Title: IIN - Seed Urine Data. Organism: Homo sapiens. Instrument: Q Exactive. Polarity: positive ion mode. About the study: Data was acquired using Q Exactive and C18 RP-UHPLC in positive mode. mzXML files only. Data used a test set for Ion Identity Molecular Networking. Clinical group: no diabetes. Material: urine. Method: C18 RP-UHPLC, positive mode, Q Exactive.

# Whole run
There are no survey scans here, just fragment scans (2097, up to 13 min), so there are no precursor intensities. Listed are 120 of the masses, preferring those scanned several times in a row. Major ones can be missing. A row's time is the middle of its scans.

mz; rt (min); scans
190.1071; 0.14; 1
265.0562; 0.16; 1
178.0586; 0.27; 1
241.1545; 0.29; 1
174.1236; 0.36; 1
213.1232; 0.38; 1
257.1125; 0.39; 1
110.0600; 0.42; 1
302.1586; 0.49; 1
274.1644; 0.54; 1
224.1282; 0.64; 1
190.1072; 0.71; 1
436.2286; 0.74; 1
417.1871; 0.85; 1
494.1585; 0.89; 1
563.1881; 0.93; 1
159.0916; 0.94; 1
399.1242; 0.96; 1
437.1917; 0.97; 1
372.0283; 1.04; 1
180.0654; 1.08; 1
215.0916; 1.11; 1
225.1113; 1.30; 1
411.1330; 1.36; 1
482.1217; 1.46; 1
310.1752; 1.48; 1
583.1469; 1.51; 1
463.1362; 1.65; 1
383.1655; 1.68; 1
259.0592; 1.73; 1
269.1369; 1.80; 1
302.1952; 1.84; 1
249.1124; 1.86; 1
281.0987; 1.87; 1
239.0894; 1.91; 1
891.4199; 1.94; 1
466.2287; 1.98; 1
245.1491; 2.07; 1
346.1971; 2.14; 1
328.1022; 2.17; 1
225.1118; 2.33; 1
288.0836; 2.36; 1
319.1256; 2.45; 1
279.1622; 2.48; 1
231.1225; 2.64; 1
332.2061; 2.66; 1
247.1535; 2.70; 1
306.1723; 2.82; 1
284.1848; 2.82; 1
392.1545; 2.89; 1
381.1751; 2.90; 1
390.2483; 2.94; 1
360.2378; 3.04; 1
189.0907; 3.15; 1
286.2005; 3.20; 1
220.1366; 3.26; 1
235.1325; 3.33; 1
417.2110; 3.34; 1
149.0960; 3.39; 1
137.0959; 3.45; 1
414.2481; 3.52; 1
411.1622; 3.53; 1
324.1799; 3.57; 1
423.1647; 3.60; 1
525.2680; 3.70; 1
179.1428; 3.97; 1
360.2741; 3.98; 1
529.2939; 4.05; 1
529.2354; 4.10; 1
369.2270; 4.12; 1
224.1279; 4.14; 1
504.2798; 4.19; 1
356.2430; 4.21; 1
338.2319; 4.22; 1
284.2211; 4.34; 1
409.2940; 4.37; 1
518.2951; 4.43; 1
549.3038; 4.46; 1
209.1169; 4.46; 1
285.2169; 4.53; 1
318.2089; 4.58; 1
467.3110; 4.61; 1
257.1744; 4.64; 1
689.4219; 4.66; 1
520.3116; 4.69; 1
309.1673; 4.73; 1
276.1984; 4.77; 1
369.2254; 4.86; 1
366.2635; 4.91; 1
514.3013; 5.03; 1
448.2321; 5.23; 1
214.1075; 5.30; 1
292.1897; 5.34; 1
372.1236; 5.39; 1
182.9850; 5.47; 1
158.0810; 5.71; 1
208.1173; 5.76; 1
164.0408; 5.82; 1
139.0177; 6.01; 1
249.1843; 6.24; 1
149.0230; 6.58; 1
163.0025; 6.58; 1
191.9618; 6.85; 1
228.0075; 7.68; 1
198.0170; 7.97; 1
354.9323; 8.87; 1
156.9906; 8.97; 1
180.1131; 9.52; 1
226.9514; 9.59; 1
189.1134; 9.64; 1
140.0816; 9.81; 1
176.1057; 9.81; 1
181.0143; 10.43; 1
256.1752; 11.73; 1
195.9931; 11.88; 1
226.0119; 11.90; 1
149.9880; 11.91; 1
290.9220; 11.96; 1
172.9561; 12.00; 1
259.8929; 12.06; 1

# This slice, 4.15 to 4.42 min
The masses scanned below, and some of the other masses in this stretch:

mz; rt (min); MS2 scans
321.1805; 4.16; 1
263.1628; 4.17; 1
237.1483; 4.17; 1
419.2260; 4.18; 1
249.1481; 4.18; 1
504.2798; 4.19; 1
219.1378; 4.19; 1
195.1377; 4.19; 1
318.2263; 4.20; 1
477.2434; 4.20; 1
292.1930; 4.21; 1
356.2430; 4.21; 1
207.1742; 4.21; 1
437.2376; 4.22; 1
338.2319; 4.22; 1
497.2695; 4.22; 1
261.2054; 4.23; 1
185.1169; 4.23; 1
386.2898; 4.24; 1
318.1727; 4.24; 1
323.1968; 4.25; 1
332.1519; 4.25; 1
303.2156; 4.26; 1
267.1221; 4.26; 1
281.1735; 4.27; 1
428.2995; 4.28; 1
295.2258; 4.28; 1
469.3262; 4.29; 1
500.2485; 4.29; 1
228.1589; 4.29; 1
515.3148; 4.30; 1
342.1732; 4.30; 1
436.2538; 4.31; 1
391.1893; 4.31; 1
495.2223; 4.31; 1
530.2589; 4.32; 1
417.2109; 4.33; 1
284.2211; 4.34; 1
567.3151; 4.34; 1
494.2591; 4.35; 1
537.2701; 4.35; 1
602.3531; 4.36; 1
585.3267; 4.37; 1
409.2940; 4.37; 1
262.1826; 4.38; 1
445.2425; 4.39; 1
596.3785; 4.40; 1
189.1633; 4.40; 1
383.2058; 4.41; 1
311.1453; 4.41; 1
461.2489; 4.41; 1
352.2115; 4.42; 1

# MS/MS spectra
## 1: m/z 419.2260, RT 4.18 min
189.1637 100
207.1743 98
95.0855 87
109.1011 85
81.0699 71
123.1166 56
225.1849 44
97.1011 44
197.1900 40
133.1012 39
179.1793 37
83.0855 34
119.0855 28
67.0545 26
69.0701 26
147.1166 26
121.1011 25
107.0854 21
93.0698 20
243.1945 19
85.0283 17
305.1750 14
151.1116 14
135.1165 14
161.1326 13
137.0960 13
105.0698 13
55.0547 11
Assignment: Likely formula C20H34O9 ([M+H]+, ion C20H35O9+).
Fragment ions: 305.1750 C18H25O4+; 243.1945 C14H27O3+; 225.1849 C14H25O2+; 207.1743 C14H23O+; 197.1900 C13H25O+; 189.1637 C14H21+; 179.1793 C13H23+; 161.1326 C12H17+; 151.1116 C10H15O+; 147.1166 C11H15+; 137.0960 C9H13O+; 135.1165 C10H15+; 133.1012 C10H13+; 123.1166 C9H15+; 121.1011 C9H13+; 119.0855 C9H11+; 109.1011 C8H13+; 107.0854 C8H11+; 105.0698 C8H9+; 97.1011 C7H13+; 95.0855 C7H11+; 93.0698 C7H9+; 85.0283 C4H5O2+; 83.0855 C6H11+; 81.0699 C6H9+; 69.0701 C5H9+; 67.0545 C5H7+; 55.0547 C4H7+

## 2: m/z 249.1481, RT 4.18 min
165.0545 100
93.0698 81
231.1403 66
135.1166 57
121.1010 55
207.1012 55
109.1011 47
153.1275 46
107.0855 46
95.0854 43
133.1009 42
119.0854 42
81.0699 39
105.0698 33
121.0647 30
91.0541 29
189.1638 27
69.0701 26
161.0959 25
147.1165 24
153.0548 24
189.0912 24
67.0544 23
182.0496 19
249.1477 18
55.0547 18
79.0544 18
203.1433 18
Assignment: Likely formula C15H20O3 ([M+H]+, ion C15H21O3+).
Fragment ions: 249.1477 precursor; 207.1012 C12H15O3+ (loss of C3H6); 203.1433 C14H19O+ (loss of CH2O2); 189.0912 C12H13O2+ (loss of C3H8O); 165.0545 C9H9O3+ (loss of C6H12); 161.0959 C11H13O+ (loss of C4H8O2); 153.1275 C10H17O+ (loss of C5H4O2); 153.0548 C8H9O3+ (loss of C7H12); 147.1165 C11H15+; 135.1166 C10H15+; 133.1009 C10H13+; 121.1010 C9H13+; 121.0647 C8H9O+; 119.0854 C9H11+; 109.1011 C8H13+; 107.0855 C8H11+; 105.0698 C8H9+; 95.0854 C7H11+; 93.0698 C7H9+; 91.0541 C7H7+; 81.0699 C6H9+; 79.0544 C6H7+; 69.0701 C5H9+; 67.0544 C5H7+; 55.0547 C4H7+

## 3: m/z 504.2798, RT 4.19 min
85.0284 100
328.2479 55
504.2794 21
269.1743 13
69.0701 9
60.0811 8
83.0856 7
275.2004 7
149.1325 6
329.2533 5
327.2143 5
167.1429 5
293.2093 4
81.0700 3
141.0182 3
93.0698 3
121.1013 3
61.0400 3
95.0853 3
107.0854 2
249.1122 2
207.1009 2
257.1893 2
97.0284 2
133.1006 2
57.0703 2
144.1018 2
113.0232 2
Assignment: Best ion formula, uncertain: C24H42NO10+. This scan alone may not settle the call.
Fragment ions: 504.2794 precursor; 328.2479 C18H34NO4+; 275.2004 C18H27O2+; 269.1743 C15H25O4+; 167.1429 C11H19O+; 149.1325 C11H17+; 85.0284 C4H5O2+; 83.0856 C6H11+; 69.0701 C5H9+; 60.0811 C3H10N+

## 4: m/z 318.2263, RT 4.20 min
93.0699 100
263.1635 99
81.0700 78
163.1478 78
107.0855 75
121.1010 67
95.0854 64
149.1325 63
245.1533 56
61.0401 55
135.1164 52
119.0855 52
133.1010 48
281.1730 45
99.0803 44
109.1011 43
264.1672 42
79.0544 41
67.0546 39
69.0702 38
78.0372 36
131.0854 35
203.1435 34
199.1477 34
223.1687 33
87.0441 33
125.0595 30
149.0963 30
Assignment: Likely formula C16H28O5 ([M+NH4]+, ion C16H32NO5+).
Fragment ions: 223.1687 C14H23O2+; 203.1435 C14H19O+; 199.1477 C15H19+; 163.1478 C12H19+; 149.1325 C11H17+; 149.0963 C10H13O+; 135.1164 C10H15+; 133.1010 C10H13+; 131.0854 C10H11+; 125.0595 C7H9O2+; 121.1010 C9H13+; 119.0855 C9H11+; 109.1011 C8H13+; 107.0855 C8H11+; 99.0803 C6H11O+; 95.0854 C7H11+; 93.0699 C7H9+; 87.0441 C4H7O2+; 81.0700 C6H9+; 79.0544 C6H7+; 69.0702 C5H9+; 67.0546 C5H7+

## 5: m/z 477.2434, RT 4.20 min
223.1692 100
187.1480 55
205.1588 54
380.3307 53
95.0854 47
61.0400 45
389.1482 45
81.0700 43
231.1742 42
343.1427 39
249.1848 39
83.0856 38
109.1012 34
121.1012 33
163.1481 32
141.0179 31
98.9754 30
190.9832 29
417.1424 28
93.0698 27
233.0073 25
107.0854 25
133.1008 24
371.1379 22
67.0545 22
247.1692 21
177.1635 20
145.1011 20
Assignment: Best ion formula, uncertain: C21H37N2O10+. Another ion of the same compound would help confirm this.
Fragment ions: 343.1427 C19H21NO5+•; 249.1848 C16H25O2+; 247.1692 C16H23O2+; 231.1742 C16H23O+; 223.1692 C14H23O2+; 205.1588 C14H21O+; 187.1480 C14H19+; 177.1635 C13H21+; 163.1481 C12H19+; 145.1011 C11H13+; 141.0179 C6H5O4+; 133.1008 C10H13+; 121.1012 C9H13+; 109.1012 C8H13+; 107.0854 C8H11+; 95.0854 C7H11+; 93.0698 C7H9+; 83.0856 C6H11+; 81.0700 C6H9+; 67.0545 C5H7+

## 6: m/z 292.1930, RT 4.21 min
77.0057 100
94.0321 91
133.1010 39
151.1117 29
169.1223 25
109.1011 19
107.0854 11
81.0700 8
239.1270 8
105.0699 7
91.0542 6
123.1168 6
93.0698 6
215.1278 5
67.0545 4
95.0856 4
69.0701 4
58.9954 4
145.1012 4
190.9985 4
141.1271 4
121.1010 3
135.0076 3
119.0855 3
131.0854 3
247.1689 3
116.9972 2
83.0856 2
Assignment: Best ion formula, uncertain: C14H30NO3S+. This scan alone may not settle the call.
Fragment ions: 169.1223 C10H17O2+; 151.1117 C10H15O+; 133.1010 C10H13+; 123.1168 C9H15+; 109.1011 C8H13+; 107.0854 C8H11+; 105.0699 C8H9+; 95.0856 C7H11+; 94.0321 C2H8NOS+; 93.0698 C7H9+; 91.0542 C7H7+; 81.0700 C6H9+; 77.0057 C2H5OS+; 69.0701 C5H9+; 67.0545 C5H7+

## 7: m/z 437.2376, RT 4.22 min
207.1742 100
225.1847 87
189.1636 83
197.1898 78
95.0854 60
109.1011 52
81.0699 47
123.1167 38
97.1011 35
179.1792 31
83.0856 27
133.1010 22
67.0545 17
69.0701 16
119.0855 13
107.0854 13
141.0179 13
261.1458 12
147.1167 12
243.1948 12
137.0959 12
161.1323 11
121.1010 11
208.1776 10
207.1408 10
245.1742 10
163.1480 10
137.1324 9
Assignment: Likely formula C20H36O10 ([M+H]+, ion C20H37O10+). Likely class: Fatty Acyls.
Fragment ions: 245.1742 C13H25O4+; 243.1948 C14H27O3+; 225.1847 C14H25O2+; 207.1742 C14H23O+; 197.1898 C13H25O+; 189.1636 C14H21+; 179.1792 C13H23+; 163.1480 C12H19+; 161.1323 C12H17+; 147.1167 C11H15+; 141.0179 C6H5O4+; 137.1324 C10H17+; 137.0959 C9H13O+; 133.1010 C10H13+; 123.1167 C9H15+; 121.1010 C9H13+; 119.0855 C9H11+; 109.1011 C8H13+; 107.0854 C8H11+; 97.1011 C7H13+; 95.0854 C7H11+; 83.0856 C6H11+; 81.0699 C6H9+; 69.0701 C5H9+; 67.0545 C5H7+

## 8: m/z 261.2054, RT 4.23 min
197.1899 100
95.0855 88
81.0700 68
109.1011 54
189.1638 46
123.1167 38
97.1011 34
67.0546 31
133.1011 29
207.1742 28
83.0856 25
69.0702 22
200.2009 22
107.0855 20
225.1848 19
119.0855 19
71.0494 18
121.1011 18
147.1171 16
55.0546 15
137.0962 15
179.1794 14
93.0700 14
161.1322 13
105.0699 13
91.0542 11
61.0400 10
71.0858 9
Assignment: Likely formula C14H28O4 ([M+H]+, ion C14H29O4+).
Possible structures for C14H28O4 [M+H]+ (probability): 2,14-dihydroxytetradecanoic acid, O=C(O)C(O)CCCCCCCCCCCCO 43%; something else 57%
Fragment ions: 225.1848 C14H25O2+ (loss of 2 H2O); 207.1742 C14H23O+ (loss of 3 H2O); 197.1899 C13H25O+ (loss of CH2O2 + H2O); 189.1638 C14H21+; 179.1794 C13H23+; 161.1322 C12H17+; 147.1171 C11H15+; 137.0962 C9H13O+; 133.1011 C10H13+; 123.1167 C9H15+; 121.1011 C9H13+; 119.0855 C9H11+; 109.1011 C8H13+; 107.0855 C8H11+; 105.0699 C8H9+; 97.1011 C7H13+; 95.0855 C7H11+; 93.0700 C7H9+; 91.0542 C7H7+; 83.0856 C6H11+; 81.0700 C6H9+; 71.0858 C5H11+; 71.0494 C4H7O+; 69.0702 C5H9+; 67.0546 C5H7+; 55.0546 C4H7+

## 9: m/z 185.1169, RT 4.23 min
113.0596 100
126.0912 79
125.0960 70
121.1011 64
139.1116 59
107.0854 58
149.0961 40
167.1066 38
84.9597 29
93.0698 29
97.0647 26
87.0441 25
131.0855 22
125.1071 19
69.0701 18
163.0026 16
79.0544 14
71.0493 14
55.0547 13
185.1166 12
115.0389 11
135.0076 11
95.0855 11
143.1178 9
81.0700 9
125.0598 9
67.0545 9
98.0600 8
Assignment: Ion formula C10H17O3+; adduct and structure open.
Fragment ions: 185.1166 precursor; 167.1066 C10H15O2+ (loss of H2O); 149.0961 C10H13O+ (loss of 2 H2O); 139.1116 C9H15O+ (loss of CH2O2); 131.0855 C10H11+ (loss of 3 H2O); 125.0960 C8H13O+ (loss of C2H4O2); 125.0598 C7H9O2+ (loss of C3H8O); 121.1011 C9H13+ (loss of CH2O2 + H2O); 115.0389 C5H7O3+ (loss of C5H10); 113.0596 C6H9O2+ (loss of C4H8O); 107.0854 C8H11+ (loss of C2H6O3); 97.0647 C6H9O+ (loss of C4H8O2); 95.0855 C7H11+ (loss of C3H6O3); 93.0698 C7H9+ (loss of C3H8O3); 87.0441 C4H7O2+ (loss of C6H10O); 81.0700 C6H9+; 79.0544 C6H7+; 71.0493 C4H7O+; 69.0701 C5H9+; 67.0545 C5H7+; 55.0547 C4H7+

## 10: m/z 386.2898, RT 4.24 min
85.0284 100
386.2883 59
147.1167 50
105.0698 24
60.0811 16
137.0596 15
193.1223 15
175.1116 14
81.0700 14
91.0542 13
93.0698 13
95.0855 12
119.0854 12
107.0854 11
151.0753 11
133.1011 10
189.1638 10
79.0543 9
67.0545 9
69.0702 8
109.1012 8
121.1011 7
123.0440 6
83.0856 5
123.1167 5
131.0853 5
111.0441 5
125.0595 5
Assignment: Fragments are those of a acylcarnitine. Mass fits CAR 14:1;O, C21H39NO5, as [M+H]+.
Fragment ions: 386.2883 precursor; 193.1223 C12H17O2+; 189.1638 C14H21+; 175.1116 C12H15O+; 151.0753 C9H11O2+; 147.1167 C11H15+; 137.0596 C8H9O2+; 133.1011 C10H13+; 131.0853 C10H11+; 125.0595 C7H9O2+; 123.1167 C9H15+; 123.0440 C7H7O2+; 121.1011 C9H13+; 119.0854 C9H11+; 111.0441 C6H7O2+; 109.1012 C8H13+; 107.0854 C8H11+; 105.0698 C8H9+; 95.0855 C7H11+; 93.0698 C7H9+; 91.0542 C7H7+; 85.0284 C4H5O2+; 83.0856 C6H11+; 81.0700 C6H9+; 79.0543 C6H7+; 69.0702 C5H9+; 67.0545 C5H7+; 60.0811 C3H10N+

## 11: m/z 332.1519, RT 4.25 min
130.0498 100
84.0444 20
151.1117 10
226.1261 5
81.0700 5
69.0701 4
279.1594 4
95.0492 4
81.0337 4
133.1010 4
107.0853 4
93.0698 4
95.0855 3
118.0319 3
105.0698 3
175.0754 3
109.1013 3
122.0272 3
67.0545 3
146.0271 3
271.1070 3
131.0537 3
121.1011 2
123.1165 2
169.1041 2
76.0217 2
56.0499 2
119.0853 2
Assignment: Likely formula C15H25NO5S ([M+H]+, ion C15H26NO5S+).
Fragment ions: 226.1261 C12H20NOS+; 151.1117 C10H15O+; 130.0498 C5H8NO3+; 84.0444 C4H6NO+; 81.0700 C6H9+; 69.0701 C5H9+

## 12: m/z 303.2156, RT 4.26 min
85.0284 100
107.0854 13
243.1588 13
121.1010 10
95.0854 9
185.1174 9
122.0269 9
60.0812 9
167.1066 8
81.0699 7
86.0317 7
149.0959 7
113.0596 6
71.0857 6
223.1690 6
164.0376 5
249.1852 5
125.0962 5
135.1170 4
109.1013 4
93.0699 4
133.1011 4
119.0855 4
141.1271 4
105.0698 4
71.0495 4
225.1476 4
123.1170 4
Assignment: By mass alone: 121.1010 C9H13+, 113.0596 C6H9O2+, 107.0854 C8H11+, 95.0854 C7H11+, 85.0284 C4H5O2+, 81.0699 C6H9+, 71.0857 C5H11+, 60.0812 C3H10N+. Candidate ion formulas, none certain: C16H31O5+ 0.37. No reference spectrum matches.

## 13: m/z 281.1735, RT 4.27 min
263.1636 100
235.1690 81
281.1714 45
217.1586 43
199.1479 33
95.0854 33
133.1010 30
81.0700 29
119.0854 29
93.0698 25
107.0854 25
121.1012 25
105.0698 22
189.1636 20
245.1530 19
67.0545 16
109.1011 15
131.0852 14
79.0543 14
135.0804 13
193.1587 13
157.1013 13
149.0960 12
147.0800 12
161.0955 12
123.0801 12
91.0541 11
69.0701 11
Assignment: Ion formula C16H25O4+; adduct and structure open.
Fragment ions: 281.1714 precursor; 263.1636 C16H23O3+ (loss of H2O); 245.1530 C16H21O2+ (loss of 2 H2O); 235.1690 C15H23O2+ (loss of CH2O2); 217.1586 C15H21O+ (loss of CH2O2 + H2O); 199.1479 C15H19+; 193.1587 C13H21O+ (loss of C3H4O3); 189.1636 C14H21+ (loss of C2H4O4); 161.0955 C11H13O+; 149.0960 C10H13O+; 147.0800 C10H11O+; 135.0804 C9H11O+; 133.1010 C10H13+; 131.0852 C10H11+; 123.0801 C8H11O+; 121.1012 C9H13+; 119.0854 C9H11+; 109.1011 C8H13+; 107.0854 C8H11+; 105.0698 C8H9+; 95.0854 C7H11+; 93.0698 C7H9+; 91.0541 C7H7+; 81.0700 C6H9+; 79.0543 C6H7+; 69.0701 C5H9+; 67.0545 C5H7+

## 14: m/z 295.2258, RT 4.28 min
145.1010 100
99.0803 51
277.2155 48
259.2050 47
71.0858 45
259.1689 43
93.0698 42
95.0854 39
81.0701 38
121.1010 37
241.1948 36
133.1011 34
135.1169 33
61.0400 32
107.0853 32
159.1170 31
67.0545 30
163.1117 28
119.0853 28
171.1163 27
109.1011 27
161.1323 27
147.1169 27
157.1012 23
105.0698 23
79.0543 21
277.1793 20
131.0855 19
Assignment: Ion formula C18H31O3+; adduct and structure open.
Fragment ions: 277.2155 C18H29O2+ (loss of H2O); 259.2050 C18H27O+ (loss of 2 H2O); 241.1948 C18H25+ (loss of 3 H2O); 163.1117 C11H15O+; 161.1323 C12H17+; 159.1170 C12H15+; 157.1012 C12H13+; 147.1169 C11H15+; 145.1010 C11H13+; 135.1169 C10H15+; 133.1011 C10H13+; 131.0855 C10H11+; 121.1010 C9H13+; 119.0853 C9H11+; 109.1011 C8H13+; 107.0853 C8H11+; 105.0698 C8H9+; 99.0803 C6H11O+; 95.0854 C7H11+; 93.0698 C7H9+; 81.0701 C6H9+; 79.0543 C6H7+; 71.0858 C5H11+; 67.0545 C5H7+

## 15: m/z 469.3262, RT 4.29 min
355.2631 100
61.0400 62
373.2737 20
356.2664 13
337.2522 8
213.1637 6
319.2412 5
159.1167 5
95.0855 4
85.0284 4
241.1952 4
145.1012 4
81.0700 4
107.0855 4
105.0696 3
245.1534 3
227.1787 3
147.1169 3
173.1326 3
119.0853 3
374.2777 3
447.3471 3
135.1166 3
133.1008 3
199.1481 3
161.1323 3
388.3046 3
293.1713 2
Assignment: Likely formula C25H41NO6 ([M+NH4]+, ion C25H45N2O6+).
Possible structures for C25H41NO6 [M+NH4]+ (probability): CC(CCC(=O)O)C1CCC2C3C(O)CC4CC(OC(N)=O)CCC4(C)C3CC(O)C12C (in silico) 22%; something else 78%
Fragment ions: 373.2737 C24H37O3+; 355.2631 C24H35O2+; 337.2522 C24H33O+; 319.2412 C24H31+; 241.1952 C18H25+; 213.1637 C16H21+; 159.1167 C12H15+; 95.0855 C7H11+; 85.0284 C4H5O2+

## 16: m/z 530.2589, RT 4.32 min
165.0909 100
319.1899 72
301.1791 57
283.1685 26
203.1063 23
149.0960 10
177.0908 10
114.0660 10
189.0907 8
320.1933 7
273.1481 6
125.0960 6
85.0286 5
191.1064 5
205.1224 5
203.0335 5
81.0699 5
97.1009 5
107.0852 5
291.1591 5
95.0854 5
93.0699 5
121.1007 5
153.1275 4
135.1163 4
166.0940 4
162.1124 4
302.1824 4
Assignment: Likely formula C25H36O11 ([M+NH4]+, ion C25H40NO11+).
Fragment ions: 319.1899 C19H27O4+; 301.1791 C19H25O3+; 291.1591 C17H23O4+; 283.1685 C19H23O2+; 273.1481 C17H21O3+; 205.1224 C13H17O2+; 203.1063 C13H15O2+; 203.0335 C11H7O4+; 191.1064 C12H15O2+; 189.0907 C12H13O2+; 177.0908 C11H13O2+; 165.0909 C10H13O2+; 162.1124 C7H16NO3+; 153.1275 C10H17O+; 149.0960 C10H13O+; 135.1163 C10H15+; 125.0960 C8H13O+; 121.1007 C9H13+; 107.0852 C8H11+; 97.1009 C7H13+; 95.0854 C7H11+; 93.0699 C7H9+; 85.0286 C4H5O2+; 81.0699 C6H9+

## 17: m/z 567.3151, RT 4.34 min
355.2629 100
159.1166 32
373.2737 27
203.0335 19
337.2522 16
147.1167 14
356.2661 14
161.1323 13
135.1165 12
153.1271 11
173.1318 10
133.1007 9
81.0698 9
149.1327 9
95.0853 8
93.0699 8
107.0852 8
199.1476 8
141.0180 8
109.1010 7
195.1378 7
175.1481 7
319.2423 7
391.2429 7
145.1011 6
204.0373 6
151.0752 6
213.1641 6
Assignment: Ion formula C30H47O10+; adduct and structure open. Likely class: Steroids and steroid derivatives.
Fragment ions: 373.2737 C24H37O3+; 355.2629 C24H35O2+; 337.2522 C24H33O+; 213.1641 C16H21+; 203.0335 C11H7O4+; 199.1476 C15H19+; 195.1378 C12H19O2+; 175.1481 C13H19+; 173.1318 C13H17+; 161.1323 C12H17+; 159.1166 C12H15+; 153.1271 C10H17O+; 151.0752 C9H11O2+; 149.1327 C11H17+; 147.1167 C11H15+; 145.1011 C11H13+; 141.0180 C6H5O4+; 135.1165 C10H15+; 133.1007 C10H13+; 109.1010 C8H13+; 107.0852 C8H11+; 95.0853 C7H11+; 93.0699 C7H9+; 81.0698 C6H9+

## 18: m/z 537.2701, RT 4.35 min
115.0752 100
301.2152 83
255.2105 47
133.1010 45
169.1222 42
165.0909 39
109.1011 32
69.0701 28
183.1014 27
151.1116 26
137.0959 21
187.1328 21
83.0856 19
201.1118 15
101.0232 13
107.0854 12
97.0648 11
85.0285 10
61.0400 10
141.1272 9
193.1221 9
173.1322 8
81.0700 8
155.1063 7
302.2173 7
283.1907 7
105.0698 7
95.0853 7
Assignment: By mass alone: 173.1322 C13H17+, 169.1222 C10H17O2+, 151.1116 C10H15O+, 141.1272 C9H17O+, 137.0959 C9H13O+, 133.1010 C10H13+, 115.0752 C6H11O2+, 109.1011 C8H13+, 107.0854 C8H11+, 105.0698 C8H9+, 101.0232 C4H5O3+, 97.0648 C6H9O+, 95.0853 C7H11+, 85.0285 C4H5O2+, 83.0856 C6H11+, 81.0700 C6H9+, 69.0701 C5H9+. Candidate ion formulas, none certain: C28H41O10+ 0.45. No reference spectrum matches.

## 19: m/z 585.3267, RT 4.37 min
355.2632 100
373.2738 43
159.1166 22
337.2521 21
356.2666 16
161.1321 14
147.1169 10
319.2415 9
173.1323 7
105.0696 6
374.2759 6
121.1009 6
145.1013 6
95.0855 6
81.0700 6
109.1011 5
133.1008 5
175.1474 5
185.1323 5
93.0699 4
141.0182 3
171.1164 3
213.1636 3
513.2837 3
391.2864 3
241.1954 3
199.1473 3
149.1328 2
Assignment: Likely formula C30H48O11 ([M+H]+, ion C30H49O11+). Likely class: Steroids and steroid derivatives.
Possible structures for C30H48O11 [M+H]+ (probability): hyocholate 6-O-(beta-glucuronate), CC(CCC(=O)O)C1CCC2C3C(O)C(OC4OC(C(=O)O)C(O)C(O)C4O)C4CC(O)CCC4(C)C3CCC12C 8%; CC(CCC(=O)O)C1CCC2C3C(OC4OC(C(=O)O)C(O)C(O)C4O)C(O)C4CC(O)CCC4(C)C3CCC12C 6%; something else 86%
Fragment ions: 373.2738 C24H37O3+; 355.2632 C24H35O2+; 319.2415 C24H31+; 185.1323 C14H17+; 175.1474 C13H19+; 173.1323 C13H17+; 161.1321 C12H17+; 159.1166 C12H15+; 147.1169 C11H15+; 145.1013 C11H13+; 133.1008 C10H13+; 121.1009 C9H13+; 109.1011 C8H13+; 105.0696 C8H9+; 95.0855 C7H11+; 93.0699 C7H9+; 81.0700 C6H9+

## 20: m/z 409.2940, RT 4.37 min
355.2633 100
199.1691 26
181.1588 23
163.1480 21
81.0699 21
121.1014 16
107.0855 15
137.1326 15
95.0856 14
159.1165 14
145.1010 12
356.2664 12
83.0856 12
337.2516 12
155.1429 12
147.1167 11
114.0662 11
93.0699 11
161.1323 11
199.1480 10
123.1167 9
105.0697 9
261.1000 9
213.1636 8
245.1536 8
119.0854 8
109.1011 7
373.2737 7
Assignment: [M+H]+ of C24H40O5; a weak lead is Muricholic acid, CC(CCC(=O)O)C1CCC2C3C(O)C(O)C4CC(O)CCC4(C)C3CCC12C or something close to it. Likely class: Steroids and steroid derivatives.
Fragment ions: 373.2737 C24H37O3+ (loss of 2 H2O); 355.2633 C24H35O2+ (loss of 3 H2O); 337.2516 C24H33O+; 213.1636 C16H21+; 199.1691 C12H23O2+; 199.1480 C15H19+; 181.1588 C12H21O+; 163.1480 C12H19+; 161.1323 C12H17+; 159.1165 C12H15+; 155.1429 C10H19O+; 147.1167 C11H15+; 145.1010 C11H13+; 137.1326 C10H17+; 123.1167 C9H15+; 121.1014 C9H13+; 119.0854 C9H11+; 109.1011 C8H13+; 107.0855 C8H11+; 105.0697 C8H9+; 95.0856 C7H11+; 93.0699 C7H9+; 83.0856 C6H11+; 81.0699 C6H9+

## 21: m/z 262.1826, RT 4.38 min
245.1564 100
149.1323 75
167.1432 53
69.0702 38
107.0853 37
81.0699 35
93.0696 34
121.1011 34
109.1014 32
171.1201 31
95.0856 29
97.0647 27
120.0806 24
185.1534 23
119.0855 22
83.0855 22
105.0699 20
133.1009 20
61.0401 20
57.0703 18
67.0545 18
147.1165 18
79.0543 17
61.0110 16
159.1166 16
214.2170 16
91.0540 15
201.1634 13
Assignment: Precursor ion composition C13H28NO2S+; no structure assigned.
Fragment ions: 245.1564 C13H25O2S+ (loss of NH3); 214.2170 C13H28NO+ (loss of OS); 185.1534 C11H21O2+ (loss of C2H7NS); 171.1201 C10H19S+ (loss of C3H9NO2); 167.1432 C11H19O+; 149.1323 C11H17+; 147.1165 C11H15+; 133.1009 C10H13+; 121.1011 C9H13+; 120.0806 C8H10N+; 119.0855 C9H11+; 109.1014 C8H13+; 107.0853 C8H11+; 105.0699 C8H9+; 97.0647 C6H9O+; 95.0856 C7H11+; 93.0696 C7H9+; 91.0540 C7H7+; 83.0855 C6H11+; 81.0699 C6H9+; 79.0543 C6H7+; 69.0702 C5H9+; 67.0545 C5H7+; 61.0110 C2H5S+; 57.0703 C4H9+

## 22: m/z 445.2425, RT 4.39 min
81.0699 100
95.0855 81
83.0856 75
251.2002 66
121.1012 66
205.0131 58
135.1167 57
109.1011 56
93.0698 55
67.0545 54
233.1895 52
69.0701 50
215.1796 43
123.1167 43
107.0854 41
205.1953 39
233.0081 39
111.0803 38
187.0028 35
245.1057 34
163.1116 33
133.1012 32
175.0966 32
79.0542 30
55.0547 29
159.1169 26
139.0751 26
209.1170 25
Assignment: Ion formula C22H37O9+; adduct and structure open.
Fragment ions: 251.2002 C16H27O2+; 233.1895 C16H25O+; 215.1796 C16H23+; 209.1170 C12H17O3+; 205.1953 C15H25+; 175.0966 C8H15O4+; 163.1116 C11H15O+; 159.1169 C12H15+; 139.0751 C8H11O2+; 135.1167 C10H15+; 133.1012 C10H13+; 123.1167 C9H15+; 121.1012 C9H13+; 111.0803 C7H11O+; 109.1011 C8H13+; 107.0854 C8H11+; 95.0855 C7H11+; 93.0698 C7H9+; 83.0856 C6H11+; 81.0699 C6H9+; 79.0542 C6H7+; 69.0701 C5H9+; 67.0545 C5H7+; 55.0547 C4H7+

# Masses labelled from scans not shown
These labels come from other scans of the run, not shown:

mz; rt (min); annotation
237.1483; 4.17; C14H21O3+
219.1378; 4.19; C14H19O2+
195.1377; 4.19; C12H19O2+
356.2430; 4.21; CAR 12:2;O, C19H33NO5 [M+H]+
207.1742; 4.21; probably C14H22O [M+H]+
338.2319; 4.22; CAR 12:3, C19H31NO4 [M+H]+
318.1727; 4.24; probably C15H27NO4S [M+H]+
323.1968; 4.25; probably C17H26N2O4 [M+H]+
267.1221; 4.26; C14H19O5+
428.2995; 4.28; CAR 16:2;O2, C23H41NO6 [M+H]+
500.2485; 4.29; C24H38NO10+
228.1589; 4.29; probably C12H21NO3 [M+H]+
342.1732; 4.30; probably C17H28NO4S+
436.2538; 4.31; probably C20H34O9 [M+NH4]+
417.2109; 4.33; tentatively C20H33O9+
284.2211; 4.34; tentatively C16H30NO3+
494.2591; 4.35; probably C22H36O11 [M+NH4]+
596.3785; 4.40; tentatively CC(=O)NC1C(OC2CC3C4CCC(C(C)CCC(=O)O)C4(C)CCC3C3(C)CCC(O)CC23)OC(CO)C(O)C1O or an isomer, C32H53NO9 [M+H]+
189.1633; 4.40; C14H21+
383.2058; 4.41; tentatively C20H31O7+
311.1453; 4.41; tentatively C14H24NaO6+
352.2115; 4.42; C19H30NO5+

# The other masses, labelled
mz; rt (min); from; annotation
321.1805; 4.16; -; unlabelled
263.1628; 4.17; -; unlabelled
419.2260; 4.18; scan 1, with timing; probably [M+H-H2O]+ of the molecule that gives 437.2376 (C20H36O10)
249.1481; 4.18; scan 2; probably C15H20O3 [M+H]+
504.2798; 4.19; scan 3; tentatively C24H42NO10+
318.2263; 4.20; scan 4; probably C16H28O5 [M+NH4]+
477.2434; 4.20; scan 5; tentatively C21H37N2O10+
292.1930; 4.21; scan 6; tentatively C14H30NO3S+
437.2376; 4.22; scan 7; probably C20H36O10 [M+H]+
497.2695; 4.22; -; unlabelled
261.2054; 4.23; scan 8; probably C14H28O4 [M+H]+
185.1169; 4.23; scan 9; C10H17O3+
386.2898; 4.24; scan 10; CAR 14:1;O, C21H39NO5 [M+H]+
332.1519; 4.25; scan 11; probably C15H25NO5S [M+H]+
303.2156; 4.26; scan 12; unlabelled
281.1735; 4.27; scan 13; C16H25O4+
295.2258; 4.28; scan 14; C18H31O3+
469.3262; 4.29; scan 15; probably C25H41NO6 [M+NH4]+
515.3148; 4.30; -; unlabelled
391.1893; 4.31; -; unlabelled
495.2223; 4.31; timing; probably [M+H-H2O]+ of the molecule that gives 530.2589 (C25H36O11)
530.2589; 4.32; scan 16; probably C25H36O11 [M+NH4]+
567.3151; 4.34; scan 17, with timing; probably [M+H-H2O]+ of the molecule that gives 585.3267 (C30H48O11)
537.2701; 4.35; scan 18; unlabelled
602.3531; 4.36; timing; probably [M+NH4]+ of the molecule that gives 585.3267 (C30H48O11)
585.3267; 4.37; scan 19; probably C30H48O11 [M+H]+
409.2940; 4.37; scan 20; tentatively Muricholic acid or an isomer, C24H40O5 [M+H]+
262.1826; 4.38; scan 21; C13H28NO2S+
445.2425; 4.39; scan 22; C22H37O9+
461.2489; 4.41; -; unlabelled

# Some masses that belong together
- At 4.22 min, 2 masses probably come from one molecule, C20H36O10: 437.2376 [M+H]+ and 419.2260 [M+H-H2O]+.
- At 4.32 min, 2 masses probably come from one molecule, C25H36O11: 530.2589 [M+NH4]+ and 495.2223 [M+H-H2O]+.
- At 4.37 min, 3 masses probably come from one molecule, C30H48O11: 585.3267 [M+H]+, 602.3531 [M+NH4]+ and 567.3151 [M+H-H2O]+.